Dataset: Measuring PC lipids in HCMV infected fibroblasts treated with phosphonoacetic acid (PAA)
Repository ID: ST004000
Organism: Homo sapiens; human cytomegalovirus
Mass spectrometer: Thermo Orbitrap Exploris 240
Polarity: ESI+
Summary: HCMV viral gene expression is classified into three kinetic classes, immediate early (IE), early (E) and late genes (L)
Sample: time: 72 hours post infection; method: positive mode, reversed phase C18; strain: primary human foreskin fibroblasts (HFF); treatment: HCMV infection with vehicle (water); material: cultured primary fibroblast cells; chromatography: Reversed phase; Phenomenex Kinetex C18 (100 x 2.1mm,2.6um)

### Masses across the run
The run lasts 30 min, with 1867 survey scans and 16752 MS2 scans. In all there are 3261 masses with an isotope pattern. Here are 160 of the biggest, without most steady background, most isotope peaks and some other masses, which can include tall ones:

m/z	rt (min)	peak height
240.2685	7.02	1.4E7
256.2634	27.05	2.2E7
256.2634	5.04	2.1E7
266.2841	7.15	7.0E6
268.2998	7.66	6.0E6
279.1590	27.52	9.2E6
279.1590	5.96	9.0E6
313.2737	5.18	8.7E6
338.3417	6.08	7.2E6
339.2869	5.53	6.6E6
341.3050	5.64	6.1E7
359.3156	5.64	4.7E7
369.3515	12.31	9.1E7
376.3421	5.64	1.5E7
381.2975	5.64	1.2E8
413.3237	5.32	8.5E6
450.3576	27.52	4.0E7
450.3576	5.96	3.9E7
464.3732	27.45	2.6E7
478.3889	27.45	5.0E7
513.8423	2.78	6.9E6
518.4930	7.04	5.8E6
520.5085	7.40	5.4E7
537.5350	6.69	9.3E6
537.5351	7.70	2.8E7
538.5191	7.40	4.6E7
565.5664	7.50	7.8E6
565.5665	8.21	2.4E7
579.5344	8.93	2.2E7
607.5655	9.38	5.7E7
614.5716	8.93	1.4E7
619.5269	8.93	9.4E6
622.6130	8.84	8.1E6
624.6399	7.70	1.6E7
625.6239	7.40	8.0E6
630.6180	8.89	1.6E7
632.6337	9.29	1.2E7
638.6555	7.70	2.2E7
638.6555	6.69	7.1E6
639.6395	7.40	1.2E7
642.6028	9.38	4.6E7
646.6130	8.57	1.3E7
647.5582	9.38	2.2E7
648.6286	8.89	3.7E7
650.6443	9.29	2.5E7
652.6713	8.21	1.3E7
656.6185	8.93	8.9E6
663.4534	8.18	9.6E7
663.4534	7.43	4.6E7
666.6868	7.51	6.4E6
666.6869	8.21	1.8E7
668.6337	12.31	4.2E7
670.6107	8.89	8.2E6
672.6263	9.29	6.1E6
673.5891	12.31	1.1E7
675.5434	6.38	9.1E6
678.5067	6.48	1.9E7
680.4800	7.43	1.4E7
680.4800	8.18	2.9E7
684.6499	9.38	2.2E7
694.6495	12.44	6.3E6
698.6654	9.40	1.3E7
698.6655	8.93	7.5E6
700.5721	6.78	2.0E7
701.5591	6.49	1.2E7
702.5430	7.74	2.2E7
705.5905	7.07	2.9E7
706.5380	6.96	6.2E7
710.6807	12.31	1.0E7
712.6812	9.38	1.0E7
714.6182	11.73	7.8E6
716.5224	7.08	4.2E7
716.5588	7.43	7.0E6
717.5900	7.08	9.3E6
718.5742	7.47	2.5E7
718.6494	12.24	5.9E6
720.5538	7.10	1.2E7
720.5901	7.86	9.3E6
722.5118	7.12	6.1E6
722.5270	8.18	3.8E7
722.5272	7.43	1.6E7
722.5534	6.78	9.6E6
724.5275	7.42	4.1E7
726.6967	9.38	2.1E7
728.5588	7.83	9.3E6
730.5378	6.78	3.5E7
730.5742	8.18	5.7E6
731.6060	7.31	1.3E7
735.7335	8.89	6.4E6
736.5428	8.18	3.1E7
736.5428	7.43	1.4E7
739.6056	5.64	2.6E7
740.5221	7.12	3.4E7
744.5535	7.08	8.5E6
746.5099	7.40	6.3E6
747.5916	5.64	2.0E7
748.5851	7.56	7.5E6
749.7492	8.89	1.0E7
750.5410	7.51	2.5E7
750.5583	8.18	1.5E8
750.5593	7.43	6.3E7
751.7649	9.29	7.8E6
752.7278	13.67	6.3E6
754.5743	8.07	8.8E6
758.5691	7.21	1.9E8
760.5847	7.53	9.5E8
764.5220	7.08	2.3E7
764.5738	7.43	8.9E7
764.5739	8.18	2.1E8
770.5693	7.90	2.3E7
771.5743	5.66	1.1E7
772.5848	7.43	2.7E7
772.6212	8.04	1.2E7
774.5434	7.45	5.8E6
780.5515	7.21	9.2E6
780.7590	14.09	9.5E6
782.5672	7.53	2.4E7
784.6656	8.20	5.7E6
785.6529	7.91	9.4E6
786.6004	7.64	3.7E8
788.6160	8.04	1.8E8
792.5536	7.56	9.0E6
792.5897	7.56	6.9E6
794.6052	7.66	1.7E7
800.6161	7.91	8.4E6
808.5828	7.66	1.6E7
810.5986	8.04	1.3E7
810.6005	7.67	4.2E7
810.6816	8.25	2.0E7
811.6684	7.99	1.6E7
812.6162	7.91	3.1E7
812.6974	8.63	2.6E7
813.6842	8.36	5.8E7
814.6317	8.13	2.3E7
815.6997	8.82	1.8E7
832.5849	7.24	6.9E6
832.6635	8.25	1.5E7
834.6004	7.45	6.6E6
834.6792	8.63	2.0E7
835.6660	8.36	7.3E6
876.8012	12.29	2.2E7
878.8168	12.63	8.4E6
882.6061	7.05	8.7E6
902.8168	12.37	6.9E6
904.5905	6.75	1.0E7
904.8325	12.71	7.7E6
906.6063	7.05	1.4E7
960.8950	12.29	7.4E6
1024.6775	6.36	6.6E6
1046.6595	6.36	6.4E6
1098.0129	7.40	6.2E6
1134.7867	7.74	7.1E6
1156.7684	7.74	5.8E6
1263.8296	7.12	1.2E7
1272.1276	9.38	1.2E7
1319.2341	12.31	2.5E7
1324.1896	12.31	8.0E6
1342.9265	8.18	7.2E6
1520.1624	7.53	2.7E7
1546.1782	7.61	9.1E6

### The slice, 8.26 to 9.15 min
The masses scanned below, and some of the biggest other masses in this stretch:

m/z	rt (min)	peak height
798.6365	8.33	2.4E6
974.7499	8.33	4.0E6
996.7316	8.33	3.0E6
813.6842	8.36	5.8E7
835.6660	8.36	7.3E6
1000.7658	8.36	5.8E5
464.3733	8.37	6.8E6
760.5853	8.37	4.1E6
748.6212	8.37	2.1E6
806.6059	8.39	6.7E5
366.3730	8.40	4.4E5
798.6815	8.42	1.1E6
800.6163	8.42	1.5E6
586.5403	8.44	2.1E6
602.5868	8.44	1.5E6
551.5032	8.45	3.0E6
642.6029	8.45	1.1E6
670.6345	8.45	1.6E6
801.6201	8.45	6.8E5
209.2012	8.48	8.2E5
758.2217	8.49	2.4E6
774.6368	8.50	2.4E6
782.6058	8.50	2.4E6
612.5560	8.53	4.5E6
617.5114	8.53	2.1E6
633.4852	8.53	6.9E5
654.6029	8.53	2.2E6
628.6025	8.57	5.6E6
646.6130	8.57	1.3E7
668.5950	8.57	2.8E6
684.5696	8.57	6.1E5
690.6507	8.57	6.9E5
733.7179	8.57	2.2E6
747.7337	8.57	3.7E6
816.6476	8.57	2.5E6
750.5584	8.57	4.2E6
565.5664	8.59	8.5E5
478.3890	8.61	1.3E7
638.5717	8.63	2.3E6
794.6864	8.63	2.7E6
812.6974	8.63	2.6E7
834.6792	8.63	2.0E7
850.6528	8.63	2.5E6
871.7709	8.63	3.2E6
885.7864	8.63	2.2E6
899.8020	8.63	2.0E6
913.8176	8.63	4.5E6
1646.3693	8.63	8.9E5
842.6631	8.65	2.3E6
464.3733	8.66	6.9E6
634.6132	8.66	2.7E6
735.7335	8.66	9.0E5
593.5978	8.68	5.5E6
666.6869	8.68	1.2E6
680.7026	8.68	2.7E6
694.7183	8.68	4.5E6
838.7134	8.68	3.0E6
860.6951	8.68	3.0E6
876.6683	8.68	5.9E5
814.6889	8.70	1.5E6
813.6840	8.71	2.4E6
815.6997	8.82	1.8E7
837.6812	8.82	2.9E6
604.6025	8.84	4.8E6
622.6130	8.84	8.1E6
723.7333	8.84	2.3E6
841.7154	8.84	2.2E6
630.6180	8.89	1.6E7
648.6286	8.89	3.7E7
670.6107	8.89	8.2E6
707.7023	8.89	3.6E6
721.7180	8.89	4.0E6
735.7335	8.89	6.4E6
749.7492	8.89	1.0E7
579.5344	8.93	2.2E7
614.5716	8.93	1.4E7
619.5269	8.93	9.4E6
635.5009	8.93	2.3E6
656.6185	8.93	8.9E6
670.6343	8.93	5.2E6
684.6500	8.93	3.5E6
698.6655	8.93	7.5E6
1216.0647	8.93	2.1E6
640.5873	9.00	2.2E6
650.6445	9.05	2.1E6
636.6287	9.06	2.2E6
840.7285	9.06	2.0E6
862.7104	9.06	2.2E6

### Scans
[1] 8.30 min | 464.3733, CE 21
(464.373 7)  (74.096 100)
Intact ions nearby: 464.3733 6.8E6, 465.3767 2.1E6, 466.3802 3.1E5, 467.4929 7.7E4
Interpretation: Ion formula probably C28H50NO4+. Estimated probability 0.78.
Peak formulas, by exact mass:
464.373 C28H50NO4+ precursor
74.096 C4H12N+

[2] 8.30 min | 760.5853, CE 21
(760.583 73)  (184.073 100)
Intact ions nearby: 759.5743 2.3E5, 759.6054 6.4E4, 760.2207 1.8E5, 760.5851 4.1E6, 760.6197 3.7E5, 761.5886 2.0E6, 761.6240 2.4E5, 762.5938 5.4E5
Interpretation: C42H83NO8P+; most likely C42H82NO8P as [M+H]+. No structure assigned. Estimated probability 0.89. Class: Glycerophospholipids.
Peak formulas, by exact mass:
760.583 C42H83NO8P+ precursor
184.073 C5H15NO4P+

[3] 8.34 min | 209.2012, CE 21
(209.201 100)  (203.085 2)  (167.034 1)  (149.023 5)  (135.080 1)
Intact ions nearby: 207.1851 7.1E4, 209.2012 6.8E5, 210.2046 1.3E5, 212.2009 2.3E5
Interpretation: Ion formula probably C13H25N2+. Possibly formed in the source.

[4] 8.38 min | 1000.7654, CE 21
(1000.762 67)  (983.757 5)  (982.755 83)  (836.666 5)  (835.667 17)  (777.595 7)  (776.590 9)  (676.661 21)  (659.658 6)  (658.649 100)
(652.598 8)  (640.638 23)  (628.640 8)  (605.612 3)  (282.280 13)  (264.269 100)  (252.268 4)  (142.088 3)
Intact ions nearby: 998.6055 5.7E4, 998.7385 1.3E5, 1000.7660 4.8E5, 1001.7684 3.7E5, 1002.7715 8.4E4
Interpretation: C56H106NO13+; most likely C56H105NO13 as [M+H]+. No structure assigned. Estimated probability 0.98.
Peak formulas, by exact mass:
1000.762 C56H106NO13+ precursor
982.755 C56H104NO12+ loss of H2O
835.667 C50H91O9+
776.590 C42H82NO11+
676.661 C44H86NO3+
658.649 C44H84NO2+
640.638 C44H82NO+
628.640 C43H82NO+
282.280 C18H36NO+
264.269 C18H34N+
252.268 C17H34N+

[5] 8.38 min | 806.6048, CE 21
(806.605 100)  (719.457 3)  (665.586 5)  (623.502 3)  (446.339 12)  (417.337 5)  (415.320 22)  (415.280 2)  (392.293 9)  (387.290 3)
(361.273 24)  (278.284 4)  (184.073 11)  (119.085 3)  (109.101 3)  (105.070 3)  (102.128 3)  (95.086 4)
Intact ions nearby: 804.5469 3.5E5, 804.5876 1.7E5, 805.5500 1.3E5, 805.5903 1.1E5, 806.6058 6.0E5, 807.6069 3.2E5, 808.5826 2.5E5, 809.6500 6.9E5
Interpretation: The ion is C47H85NO7P+. Estimated probability 0.93.
Peak formulas, by exact mass:
806.605 C47H85NO7P+ precursor
665.586 C45H77O3+
446.339 C24H49NO4P+
417.337 C27H45O3+
415.320 C27H43O3+
392.293 C20H43NO4P+
387.290 C25H39O3+
361.273 C23H37O3+
278.284 C19H36N+
184.073 C5H15NO4P+
119.085 C9H11+
109.101 C8H13+
105.070 C8H9+
102.128 C6H16N+
95.086 C7H11+

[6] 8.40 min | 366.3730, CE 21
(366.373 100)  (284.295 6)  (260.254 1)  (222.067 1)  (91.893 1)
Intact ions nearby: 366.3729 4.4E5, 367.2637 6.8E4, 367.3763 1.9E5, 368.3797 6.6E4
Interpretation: The ion is C24H48NO+. Estimated probability 0.96.
Candidates for C24H47NO [M+H]+, with the chance of each:
N-cyclohexyloctadecanamide, CCCCCCCCCCCCCCCCCC(=O)NC1CCCCC1, p=0.10
N-(3-ethylcyclobutyl)octadecanamide, CCCCCCCCCCCCCCCCCC(=O)NC1CC(CC)C1, p=0.03
other, p=0.87
Peak formulas, by exact mass:
366.373 C24H48NO+ precursor
284.295 C18H38NO+ loss of C6H10

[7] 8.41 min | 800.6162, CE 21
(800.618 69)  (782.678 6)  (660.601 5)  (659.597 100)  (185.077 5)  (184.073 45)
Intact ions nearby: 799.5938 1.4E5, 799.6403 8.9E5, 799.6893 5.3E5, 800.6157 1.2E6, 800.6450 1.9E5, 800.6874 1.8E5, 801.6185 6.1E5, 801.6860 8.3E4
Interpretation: The ion is C45H87NO8P+. Estimated probability 1.00. Class: Glycerophospholipids.
Peak formulas, by exact mass:
800.618 C45H87NO8P+ precursor
659.597 C43H79O4+
184.073 C5H15NO4P+

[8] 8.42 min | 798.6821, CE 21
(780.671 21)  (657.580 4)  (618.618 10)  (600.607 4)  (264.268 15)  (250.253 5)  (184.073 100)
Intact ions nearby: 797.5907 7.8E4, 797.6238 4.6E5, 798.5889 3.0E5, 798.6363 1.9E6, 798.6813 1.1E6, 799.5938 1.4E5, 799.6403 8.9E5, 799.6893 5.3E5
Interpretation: Unknown. The spectrum may be mixed.

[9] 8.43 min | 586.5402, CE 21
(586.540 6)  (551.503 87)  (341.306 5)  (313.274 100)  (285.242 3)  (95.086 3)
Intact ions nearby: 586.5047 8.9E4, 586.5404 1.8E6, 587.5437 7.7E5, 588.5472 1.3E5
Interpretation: The fragments point to diacylglycerol: DG 16:0_16:0, C35H68O5, [M+NH4]+.
Peak formulas, by exact mass:
586.540 C35H72NO5+ precursor
551.503 C35H67O4+ loss of H2O + NH3
341.306 C21H41O3+
313.274 C19H37O3+

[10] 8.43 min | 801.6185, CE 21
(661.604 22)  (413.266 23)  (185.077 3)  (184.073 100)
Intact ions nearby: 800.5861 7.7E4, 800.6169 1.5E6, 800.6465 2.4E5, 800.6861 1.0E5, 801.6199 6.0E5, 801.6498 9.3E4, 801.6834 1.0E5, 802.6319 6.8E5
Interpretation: The ion is C45H87NO8P+. Estimated probability 0.95. Class: Glycerophospholipids. The selected precursor is its M+1 isotope peak.

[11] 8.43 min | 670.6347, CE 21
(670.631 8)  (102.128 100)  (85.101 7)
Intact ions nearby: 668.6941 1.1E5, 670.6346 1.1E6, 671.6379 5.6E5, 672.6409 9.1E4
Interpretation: Formula only (level 4): ion C41H84NO5+; adduct uncertain.
Peak formulas, by exact mass:
670.631 C41H84NO5+ precursor
85.101 C6H13+

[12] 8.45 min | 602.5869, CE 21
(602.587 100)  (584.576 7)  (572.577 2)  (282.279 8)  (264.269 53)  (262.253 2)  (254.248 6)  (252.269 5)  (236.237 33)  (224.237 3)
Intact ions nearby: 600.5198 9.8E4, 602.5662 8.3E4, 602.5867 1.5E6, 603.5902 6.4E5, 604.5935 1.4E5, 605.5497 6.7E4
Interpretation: The ion is C40H76NO2+. Estimated probability 1.00.
Peak formulas, by exact mass:
602.587 C40H76NO2+ precursor
584.576 C40H74NO+ loss of H2O
572.577 C39H74NO+ loss of CH2O
282.279 C18H36NO+
264.269 C18H34N+
254.248 C16H32NO+
252.269 C17H34N+
236.237 C16H30N+
224.237 C15H30N+

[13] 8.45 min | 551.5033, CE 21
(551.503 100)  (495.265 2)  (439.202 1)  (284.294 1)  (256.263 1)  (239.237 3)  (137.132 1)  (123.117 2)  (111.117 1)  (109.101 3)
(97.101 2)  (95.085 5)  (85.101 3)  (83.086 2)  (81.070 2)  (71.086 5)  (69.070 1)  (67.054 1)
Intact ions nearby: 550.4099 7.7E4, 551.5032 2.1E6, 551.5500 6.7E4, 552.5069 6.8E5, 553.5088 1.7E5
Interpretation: Elutes with scan 9, which has this ion among its fragments, so it may be a piece broken off in the ion source. Going by this scan only: The ion is C35H67O4+. Estimated probability 1.00.
Peak formulas, by exact mass:
551.503 C35H67O4+ precursor
239.237 C16H31O+
137.132 C10H17+
123.117 C9H15+
111.117 C8H15+
109.101 C8H13+
97.101 C7H13+
95.085 C7H11+
85.101 C6H13+
83.086 C6H11+
81.070 C6H9+
71.086 C5H11+
69.070 C5H9+
67.054 C5H7+

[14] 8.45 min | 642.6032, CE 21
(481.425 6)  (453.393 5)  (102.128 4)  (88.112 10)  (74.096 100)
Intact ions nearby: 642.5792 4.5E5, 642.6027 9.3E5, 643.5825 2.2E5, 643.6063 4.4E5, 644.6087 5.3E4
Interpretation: The ion is C39H80NO5+. Estimated probability 0.96.

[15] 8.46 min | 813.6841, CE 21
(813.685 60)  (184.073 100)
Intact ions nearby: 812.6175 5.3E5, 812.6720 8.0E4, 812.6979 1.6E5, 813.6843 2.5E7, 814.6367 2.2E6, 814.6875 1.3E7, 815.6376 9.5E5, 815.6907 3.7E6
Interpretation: Lipid SM 42:2;O2 (C47H93N2O6P, [M+H]+); chains and positions are not fixed. Estimated probability 0.95.
Peak formulas, by exact mass:
813.685 C47H94N2O6P+ precursor
184.073 C5H15NO4P+

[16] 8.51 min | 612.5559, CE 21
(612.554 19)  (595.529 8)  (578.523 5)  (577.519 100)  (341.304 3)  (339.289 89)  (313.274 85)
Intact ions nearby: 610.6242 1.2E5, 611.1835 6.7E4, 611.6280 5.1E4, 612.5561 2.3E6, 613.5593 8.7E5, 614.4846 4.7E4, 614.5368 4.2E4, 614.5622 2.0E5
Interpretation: Level 3: DG 16:0_18:1 | C37H70O5 | [M+NH4]+.
Peak formulas, by exact mass:
612.554 C37H74NO5+ precursor
595.529 C37H71O5+ loss of NH3
577.519 C37H69O4+ loss of H2O + NH3
339.289 C21H39O3+
313.274 C19H37O3+

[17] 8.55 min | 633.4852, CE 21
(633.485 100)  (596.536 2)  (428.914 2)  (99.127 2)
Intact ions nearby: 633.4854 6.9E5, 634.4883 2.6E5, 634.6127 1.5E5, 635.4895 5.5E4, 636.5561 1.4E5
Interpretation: Appears at about the same time as scan 16, and together they fit one molecule, C37H70O5, as [M+NH4]+ there and [M+K]+ here. The ion is then C37H70KO5+.

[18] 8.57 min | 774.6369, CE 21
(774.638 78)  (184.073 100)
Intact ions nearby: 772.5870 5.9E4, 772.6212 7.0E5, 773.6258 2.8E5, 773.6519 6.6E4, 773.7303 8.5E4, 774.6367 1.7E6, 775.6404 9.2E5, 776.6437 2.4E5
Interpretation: Lipid PC O-36:1 (C44H88NO7P, [M+H]+); chains and positions are not fixed. This scan alone may not settle the call. Estimated probability 0.93.
Peak formulas, by exact mass:
774.638 C44H89NO7P+ precursor
184.073 C5H15NO4P+

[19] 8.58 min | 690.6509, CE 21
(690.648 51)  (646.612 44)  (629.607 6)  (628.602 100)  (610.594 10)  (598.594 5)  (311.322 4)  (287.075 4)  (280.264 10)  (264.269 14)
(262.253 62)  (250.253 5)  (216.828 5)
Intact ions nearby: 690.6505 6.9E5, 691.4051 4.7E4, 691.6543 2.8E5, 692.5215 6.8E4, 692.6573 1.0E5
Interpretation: Tentative formulas, best first: C43H84N3O3+ 0.53. If right, neutral C43H83N3O3, [M+H]+. Under C43H84N3O3+: assigned ions: 646.612 C42H80NO3+, 628.602 C42H78NO2+, 610.594 C42H76NO+, 280.264 C18H34NO+, 264.269 C18H34N+, 262.253 C18H32N+, 250.253 C17H32N+.

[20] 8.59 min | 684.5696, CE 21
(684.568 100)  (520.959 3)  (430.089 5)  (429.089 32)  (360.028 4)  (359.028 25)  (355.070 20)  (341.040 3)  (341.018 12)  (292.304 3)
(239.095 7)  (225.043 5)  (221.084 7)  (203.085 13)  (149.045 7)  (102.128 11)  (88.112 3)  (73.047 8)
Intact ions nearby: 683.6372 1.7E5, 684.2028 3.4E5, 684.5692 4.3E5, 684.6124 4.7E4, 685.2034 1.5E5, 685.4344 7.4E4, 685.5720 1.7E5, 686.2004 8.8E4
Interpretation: The ion is C42H79KNO3+. Another ion of the same compound would help confirm this. The spectrum may be mixed.

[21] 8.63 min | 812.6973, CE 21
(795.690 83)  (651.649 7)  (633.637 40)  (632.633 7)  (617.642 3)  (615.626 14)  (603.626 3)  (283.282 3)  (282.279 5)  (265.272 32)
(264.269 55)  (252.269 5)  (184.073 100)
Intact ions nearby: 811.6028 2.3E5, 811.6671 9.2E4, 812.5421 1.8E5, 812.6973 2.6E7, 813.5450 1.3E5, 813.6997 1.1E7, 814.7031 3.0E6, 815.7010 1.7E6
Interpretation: hexosylceramide; HexCer 18:1;O2/24:0; C48H93NO8; [M+H]+.
Peak formulas, by exact mass:
632.633 C42H82NO2+
282.279 C18H36NO+
264.269 C18H34N+
252.269 C17H34N+

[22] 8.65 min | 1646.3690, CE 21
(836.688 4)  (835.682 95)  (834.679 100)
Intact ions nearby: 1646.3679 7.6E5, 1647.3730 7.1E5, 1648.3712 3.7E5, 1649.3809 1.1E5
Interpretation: Comes out with scan 21, and the two masses fit one molecule, C48H93NO8, as [M+H]+ there and [2M+Na]+ here. That would make the ion C96H186N2NaO16+.

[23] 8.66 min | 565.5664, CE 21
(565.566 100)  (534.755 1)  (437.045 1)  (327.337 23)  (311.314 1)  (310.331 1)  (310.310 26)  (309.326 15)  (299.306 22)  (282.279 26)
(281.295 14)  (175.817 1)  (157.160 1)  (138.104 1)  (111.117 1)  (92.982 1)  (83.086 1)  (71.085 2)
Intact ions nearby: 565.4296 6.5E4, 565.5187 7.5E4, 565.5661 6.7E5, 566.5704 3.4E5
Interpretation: [M+H]+ of C36H72N2O2; probably N-[2-(hexadecanoylamino)ethyl]octadecanamide, CCCCCCCCCCCCCCCCCC(=O)NCCNC(=O)CCCCCCCCCCCCCCC or a near isomer. Estimated probability 0.72.
Peak formulas, by exact mass:
565.566 C36H73N2O2+ precursor
327.337 C20H43N2O+
310.310 C20H40NO+
309.326 C20H41N2+
299.306 C18H39N2O+
282.279 C18H36NO+
281.295 C18H37N2+
71.085 C5H11+

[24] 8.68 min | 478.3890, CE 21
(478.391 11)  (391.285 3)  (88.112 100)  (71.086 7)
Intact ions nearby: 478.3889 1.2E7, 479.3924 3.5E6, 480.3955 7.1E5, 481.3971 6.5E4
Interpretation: Ion formula probably C29H52NO4+. Estimated probability 0.78.
Peak formulas, by exact mass:
478.391 C29H52NO4+ precursor
88.112 C5H14N+
71.086 C5H11+

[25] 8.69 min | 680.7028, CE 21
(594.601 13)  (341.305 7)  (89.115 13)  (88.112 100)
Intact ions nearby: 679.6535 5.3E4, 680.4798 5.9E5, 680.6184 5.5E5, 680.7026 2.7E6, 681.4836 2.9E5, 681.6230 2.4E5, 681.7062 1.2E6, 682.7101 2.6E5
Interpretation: Tentative formulas, best first: C43H90N3O2+ 0.21.

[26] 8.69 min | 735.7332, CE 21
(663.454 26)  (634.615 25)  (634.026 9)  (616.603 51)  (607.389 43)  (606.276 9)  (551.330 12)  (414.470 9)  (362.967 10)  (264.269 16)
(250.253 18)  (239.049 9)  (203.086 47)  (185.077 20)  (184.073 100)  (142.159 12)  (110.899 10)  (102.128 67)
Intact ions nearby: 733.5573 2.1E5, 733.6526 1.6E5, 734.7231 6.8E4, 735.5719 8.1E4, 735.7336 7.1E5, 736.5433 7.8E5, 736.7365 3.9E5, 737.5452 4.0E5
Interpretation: Unassigned.

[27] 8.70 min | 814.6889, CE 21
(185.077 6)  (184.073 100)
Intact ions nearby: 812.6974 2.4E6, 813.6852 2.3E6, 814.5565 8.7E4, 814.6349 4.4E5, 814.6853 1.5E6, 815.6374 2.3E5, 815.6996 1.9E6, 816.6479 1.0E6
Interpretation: Probably SM 42:2;O2, C47H93N2O6P, as [M+H]+. The selected precursor is its M+1 isotope peak. Estimated probability 0.77.

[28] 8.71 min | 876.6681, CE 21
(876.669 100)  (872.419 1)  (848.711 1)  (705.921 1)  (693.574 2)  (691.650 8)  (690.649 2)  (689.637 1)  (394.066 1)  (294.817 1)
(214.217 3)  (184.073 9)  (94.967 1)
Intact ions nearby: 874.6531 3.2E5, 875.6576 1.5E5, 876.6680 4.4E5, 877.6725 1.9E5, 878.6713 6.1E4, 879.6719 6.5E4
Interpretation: C48H95NO10P+; most likely C48H94NO10P as [M+H]+. No structure assigned. Estimated probability 0.86.
Peak formulas, by exact mass:
876.669 C48H95NO10P+ precursor
214.217 C13H28NO+
184.073 C5H15NO4P+

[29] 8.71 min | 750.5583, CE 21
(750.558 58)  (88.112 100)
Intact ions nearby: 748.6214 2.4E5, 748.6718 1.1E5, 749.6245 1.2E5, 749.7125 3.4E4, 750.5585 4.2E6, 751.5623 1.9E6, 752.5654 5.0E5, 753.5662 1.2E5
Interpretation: Tentative formulas, best first: C47H77NO4P+ 0.43.

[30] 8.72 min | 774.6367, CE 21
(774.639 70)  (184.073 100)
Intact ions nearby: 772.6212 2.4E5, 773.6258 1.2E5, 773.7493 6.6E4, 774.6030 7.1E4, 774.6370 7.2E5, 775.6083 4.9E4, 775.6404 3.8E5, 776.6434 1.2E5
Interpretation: C44H89NO7P+; most likely C44H88NO7P as [M+H]+. No structure assigned. Estimated probability 0.72.
Peak formulas, by exact mass:
774.639 C44H89NO7P+ precursor
184.073 C5H15NO4P+

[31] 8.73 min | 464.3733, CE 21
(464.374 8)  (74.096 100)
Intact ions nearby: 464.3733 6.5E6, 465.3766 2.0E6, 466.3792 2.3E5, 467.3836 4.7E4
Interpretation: Ion formula probably C28H50NO4+. Estimated probability 0.71.
Peak formulas, by exact mass:
464.374 C28H50NO4+ precursor
74.096 C4H12N+

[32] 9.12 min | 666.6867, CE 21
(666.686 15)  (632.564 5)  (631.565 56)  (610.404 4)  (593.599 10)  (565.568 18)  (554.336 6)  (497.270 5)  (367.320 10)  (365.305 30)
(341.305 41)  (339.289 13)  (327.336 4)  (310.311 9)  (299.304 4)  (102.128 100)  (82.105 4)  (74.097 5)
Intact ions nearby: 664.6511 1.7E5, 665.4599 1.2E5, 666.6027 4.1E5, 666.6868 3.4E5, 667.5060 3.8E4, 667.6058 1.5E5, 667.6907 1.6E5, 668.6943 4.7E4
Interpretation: Not annotated. The spectrum may be mixed.

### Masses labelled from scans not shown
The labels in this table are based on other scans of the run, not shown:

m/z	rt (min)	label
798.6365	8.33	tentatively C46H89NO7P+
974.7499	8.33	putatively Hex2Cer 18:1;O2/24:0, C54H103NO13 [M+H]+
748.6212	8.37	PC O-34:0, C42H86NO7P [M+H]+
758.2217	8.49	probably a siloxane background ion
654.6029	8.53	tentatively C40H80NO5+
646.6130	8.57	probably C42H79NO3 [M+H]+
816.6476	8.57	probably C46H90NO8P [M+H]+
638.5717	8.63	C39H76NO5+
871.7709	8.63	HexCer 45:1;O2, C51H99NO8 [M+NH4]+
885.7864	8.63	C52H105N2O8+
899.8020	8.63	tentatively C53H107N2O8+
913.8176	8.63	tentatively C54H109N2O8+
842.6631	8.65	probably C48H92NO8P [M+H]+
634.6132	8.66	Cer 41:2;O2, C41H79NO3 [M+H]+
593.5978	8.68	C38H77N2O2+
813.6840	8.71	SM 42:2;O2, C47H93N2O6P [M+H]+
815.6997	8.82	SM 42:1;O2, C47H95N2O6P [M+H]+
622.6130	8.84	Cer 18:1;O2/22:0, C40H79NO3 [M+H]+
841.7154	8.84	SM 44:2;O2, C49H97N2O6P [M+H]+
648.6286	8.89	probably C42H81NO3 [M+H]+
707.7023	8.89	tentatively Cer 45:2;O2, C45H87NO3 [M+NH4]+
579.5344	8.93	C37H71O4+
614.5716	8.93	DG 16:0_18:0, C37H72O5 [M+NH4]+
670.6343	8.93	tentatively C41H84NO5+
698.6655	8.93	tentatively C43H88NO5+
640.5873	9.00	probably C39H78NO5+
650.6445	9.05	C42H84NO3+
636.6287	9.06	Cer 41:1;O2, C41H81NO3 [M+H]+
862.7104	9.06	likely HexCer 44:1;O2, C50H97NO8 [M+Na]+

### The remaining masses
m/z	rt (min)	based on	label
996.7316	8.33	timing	probably [M+Na]+ of the molecule that gives 974.7499 (putatively Hex2Cer 18:1;O2/24:0)
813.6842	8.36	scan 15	SM 42:2;O2, C47H93N2O6P [M+H]+
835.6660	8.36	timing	probably [M+Na]+ of the molecule that gives 813.6842 (SM 42:2;O2)
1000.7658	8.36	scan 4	probably C56H105NO13 [M+H]+
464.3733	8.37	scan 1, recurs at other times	tentatively C28H50NO4+ (perhaps background, or a peak's tail)
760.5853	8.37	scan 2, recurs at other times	probably C42H82NO8P [M+H]+ (perhaps background, or a peak's tail)
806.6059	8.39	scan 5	C47H85NO7P+
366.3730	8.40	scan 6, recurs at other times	C24H48NO+ (perhaps background, or a peak's tail)
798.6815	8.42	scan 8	unknown
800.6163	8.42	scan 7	C45H87NO8P+
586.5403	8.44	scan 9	DG 16:0_16:0, C35H68O5 [M+NH4]+
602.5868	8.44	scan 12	C40H76NO2+
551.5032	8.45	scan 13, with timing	C35H67O4+, probably an in-source fragment of the molecule that gives 586.5403 (DG 16:0_16:0)
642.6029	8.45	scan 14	C39H80NO5+
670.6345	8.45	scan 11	C41H84NO5+
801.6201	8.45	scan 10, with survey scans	probably an isotope peak of 800.6163
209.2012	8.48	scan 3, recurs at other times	tentatively C13H25N2+ (perhaps background, or a peak's tail)
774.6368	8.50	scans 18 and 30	likely PC O-36:1, C44H88NO7P [M+H]+
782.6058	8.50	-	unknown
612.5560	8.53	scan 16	DG 16:0_18:1, C37H70O5 [M+NH4]+
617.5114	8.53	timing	probably [M+Na]+ of the molecule that gives 612.5560 (DG 16:0_18:1)
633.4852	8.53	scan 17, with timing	probably [M+K]+ of the molecule that gives 612.5560 (DG 16:0_18:1)
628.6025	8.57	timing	probably [M+H-H2O]+ of the molecule that gives 646.6130 (C42H79NO3)
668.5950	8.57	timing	probably [M+Na]+ of the molecule that gives 646.6130 (C42H79NO3)
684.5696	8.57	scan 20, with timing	probably [M+K]+ of the molecule that gives 646.6130 (C42H79NO3)
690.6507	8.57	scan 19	unknown
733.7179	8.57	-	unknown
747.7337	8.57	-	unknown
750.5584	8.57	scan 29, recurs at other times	unknown (perhaps background, or a peak's tail)
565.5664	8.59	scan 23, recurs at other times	likely N-[2-(hexadecanoylamino)ethyl]octadecanamide or an isomer, C36H72N2O2 [M+H]+, usually a lab contaminant (perhaps background, or a peak's tail)
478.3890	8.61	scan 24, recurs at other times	tentatively C29H52NO4+ (perhaps background, or a peak's tail)
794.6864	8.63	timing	probably [M+H-H2O]+ of the molecule that gives 812.6974 (HexCer 18:1;O2/24:0)
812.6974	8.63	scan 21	HexCer 18:1;O2/24:0, C48H93NO8 [M+H]+
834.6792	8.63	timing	probably [M+Na]+ of the molecule that gives 812.6974 (HexCer 18:1;O2/24:0)
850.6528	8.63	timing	probably [M+K]+ of the molecule that gives 812.6974 (HexCer 18:1;O2/24:0)
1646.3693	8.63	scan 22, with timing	probably [2M+Na]+ of the molecule that gives 812.6974 (HexCer 18:1;O2/24:0)
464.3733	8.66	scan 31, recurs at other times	tentatively C28H50NO4+ (perhaps background, or a peak's tail)
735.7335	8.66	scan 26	unknown
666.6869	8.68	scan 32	unknown
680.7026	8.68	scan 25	unknown
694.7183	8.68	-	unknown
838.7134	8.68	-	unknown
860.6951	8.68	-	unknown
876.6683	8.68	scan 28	probably C48H94NO10P [M+H]+
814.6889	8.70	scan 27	perhaps an isotope peak of C47H94N2O6P+
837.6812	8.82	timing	probably [M+Na]+ of the molecule that gives 815.6997 (SM 42:1;O2)
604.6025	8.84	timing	probably [M+H-H2O]+ of the molecule that gives 622.6130 (Cer 18:1;O2/22:0)
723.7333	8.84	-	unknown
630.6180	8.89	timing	probably [M+H-H2O]+ of the molecule that gives 648.6286 (C42H81NO3)
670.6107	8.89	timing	probably [M+Na]+ of the molecule that gives 648.6286 (C42H81NO3)
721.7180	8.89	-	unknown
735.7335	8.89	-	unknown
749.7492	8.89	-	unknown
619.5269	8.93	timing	probably [M+Na]+ of the molecule that gives 614.5716 (DG 16:0_18:0)
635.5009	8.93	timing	probably [M+K]+ of the molecule that gives 614.5716 (DG 16:0_18:0)
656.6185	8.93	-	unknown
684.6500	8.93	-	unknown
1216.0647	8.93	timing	probably [2M+Na]+ of the molecule that gives 614.5716 (DG 16:0_18:0)
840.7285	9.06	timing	probably [M+H]+ of the molecule that gives 862.7104 (likely HexCer 44:1;O2)

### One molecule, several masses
- At 8.33 min, 2 masses probably come from one molecule, putatively Hex2Cer 18:1;O2/24:0 (C54H103NO13): 974.7499 [M+H]+ and 996.7316 [M+Na]+.
- At 8.36 min, 2 masses probably come from one molecule, SM 42:2;O2 (C47H93N2O6P): 813.6842 [M+H]+ and 835.6660 [M+Na]+.
- At 8.44 min, 2 masses probably come from one molecule, DG 16:0_16:0 (C35H68O5): 586.5403 [M+NH4]+ and 551.5032 fragment.
- At 8.53 min, 3 masses probably come from one molecule, DG 16:0_18:1 (C37H70O5): 612.5560 [M+NH4]+, 617.5114 [M+Na]+ and 633.4852 [M+K]+.
- At 8.57 min, 4 masses probably come from one molecule, C42H79NO3: 646.6130 [M+H]+, 668.5950 [M+Na]+, 684.5696 [M+K]+ and 628.6025 [M+H-H2O]+.
- At 8.63 min, 5 masses probably come from one molecule, HexCer 18:1;O2/24:0 (C48H93NO8): 812.6974 [M+H]+, 834.6792 [M+Na]+, 850.6528 [M+K]+, 794.6864 [M+H-H2O]+ and 1646.3693 [2M+Na]+.
- At 8.82 min, 2 masses probably come from one molecule, SM 42:1;O2 (C47H95N2O6P): 815.6997 [M+H]+ and 837.6812 [M+Na]+.
- At 8.84 min, 2 masses probably come from one molecule, Cer 18:1;O2/22:0 (C40H79NO3): 622.6130 [M+H]+ and 604.6025 [M+H-H2O]+.
- At 8.89 min, 3 masses probably come from one molecule, C42H81NO3: 648.6286 [M+H]+, 670.6107 [M+Na]+ and 630.6180 [M+H-H2O]+.
- At 8.93 min, 4 masses probably come from one molecule, DG 16:0_18:0 (C37H72O5): 614.5716 [M+NH4]+, 619.5269 [M+Na]+, 635.5009 [M+K]+ and 1216.0647 [2M+Na]+.
- At 9.06 min, 2 masses probably come from one molecule, likely HexCer 44:1;O2 (C50H97NO8): 862.7104 [M+Na]+ and 840.7285 [M+H]+.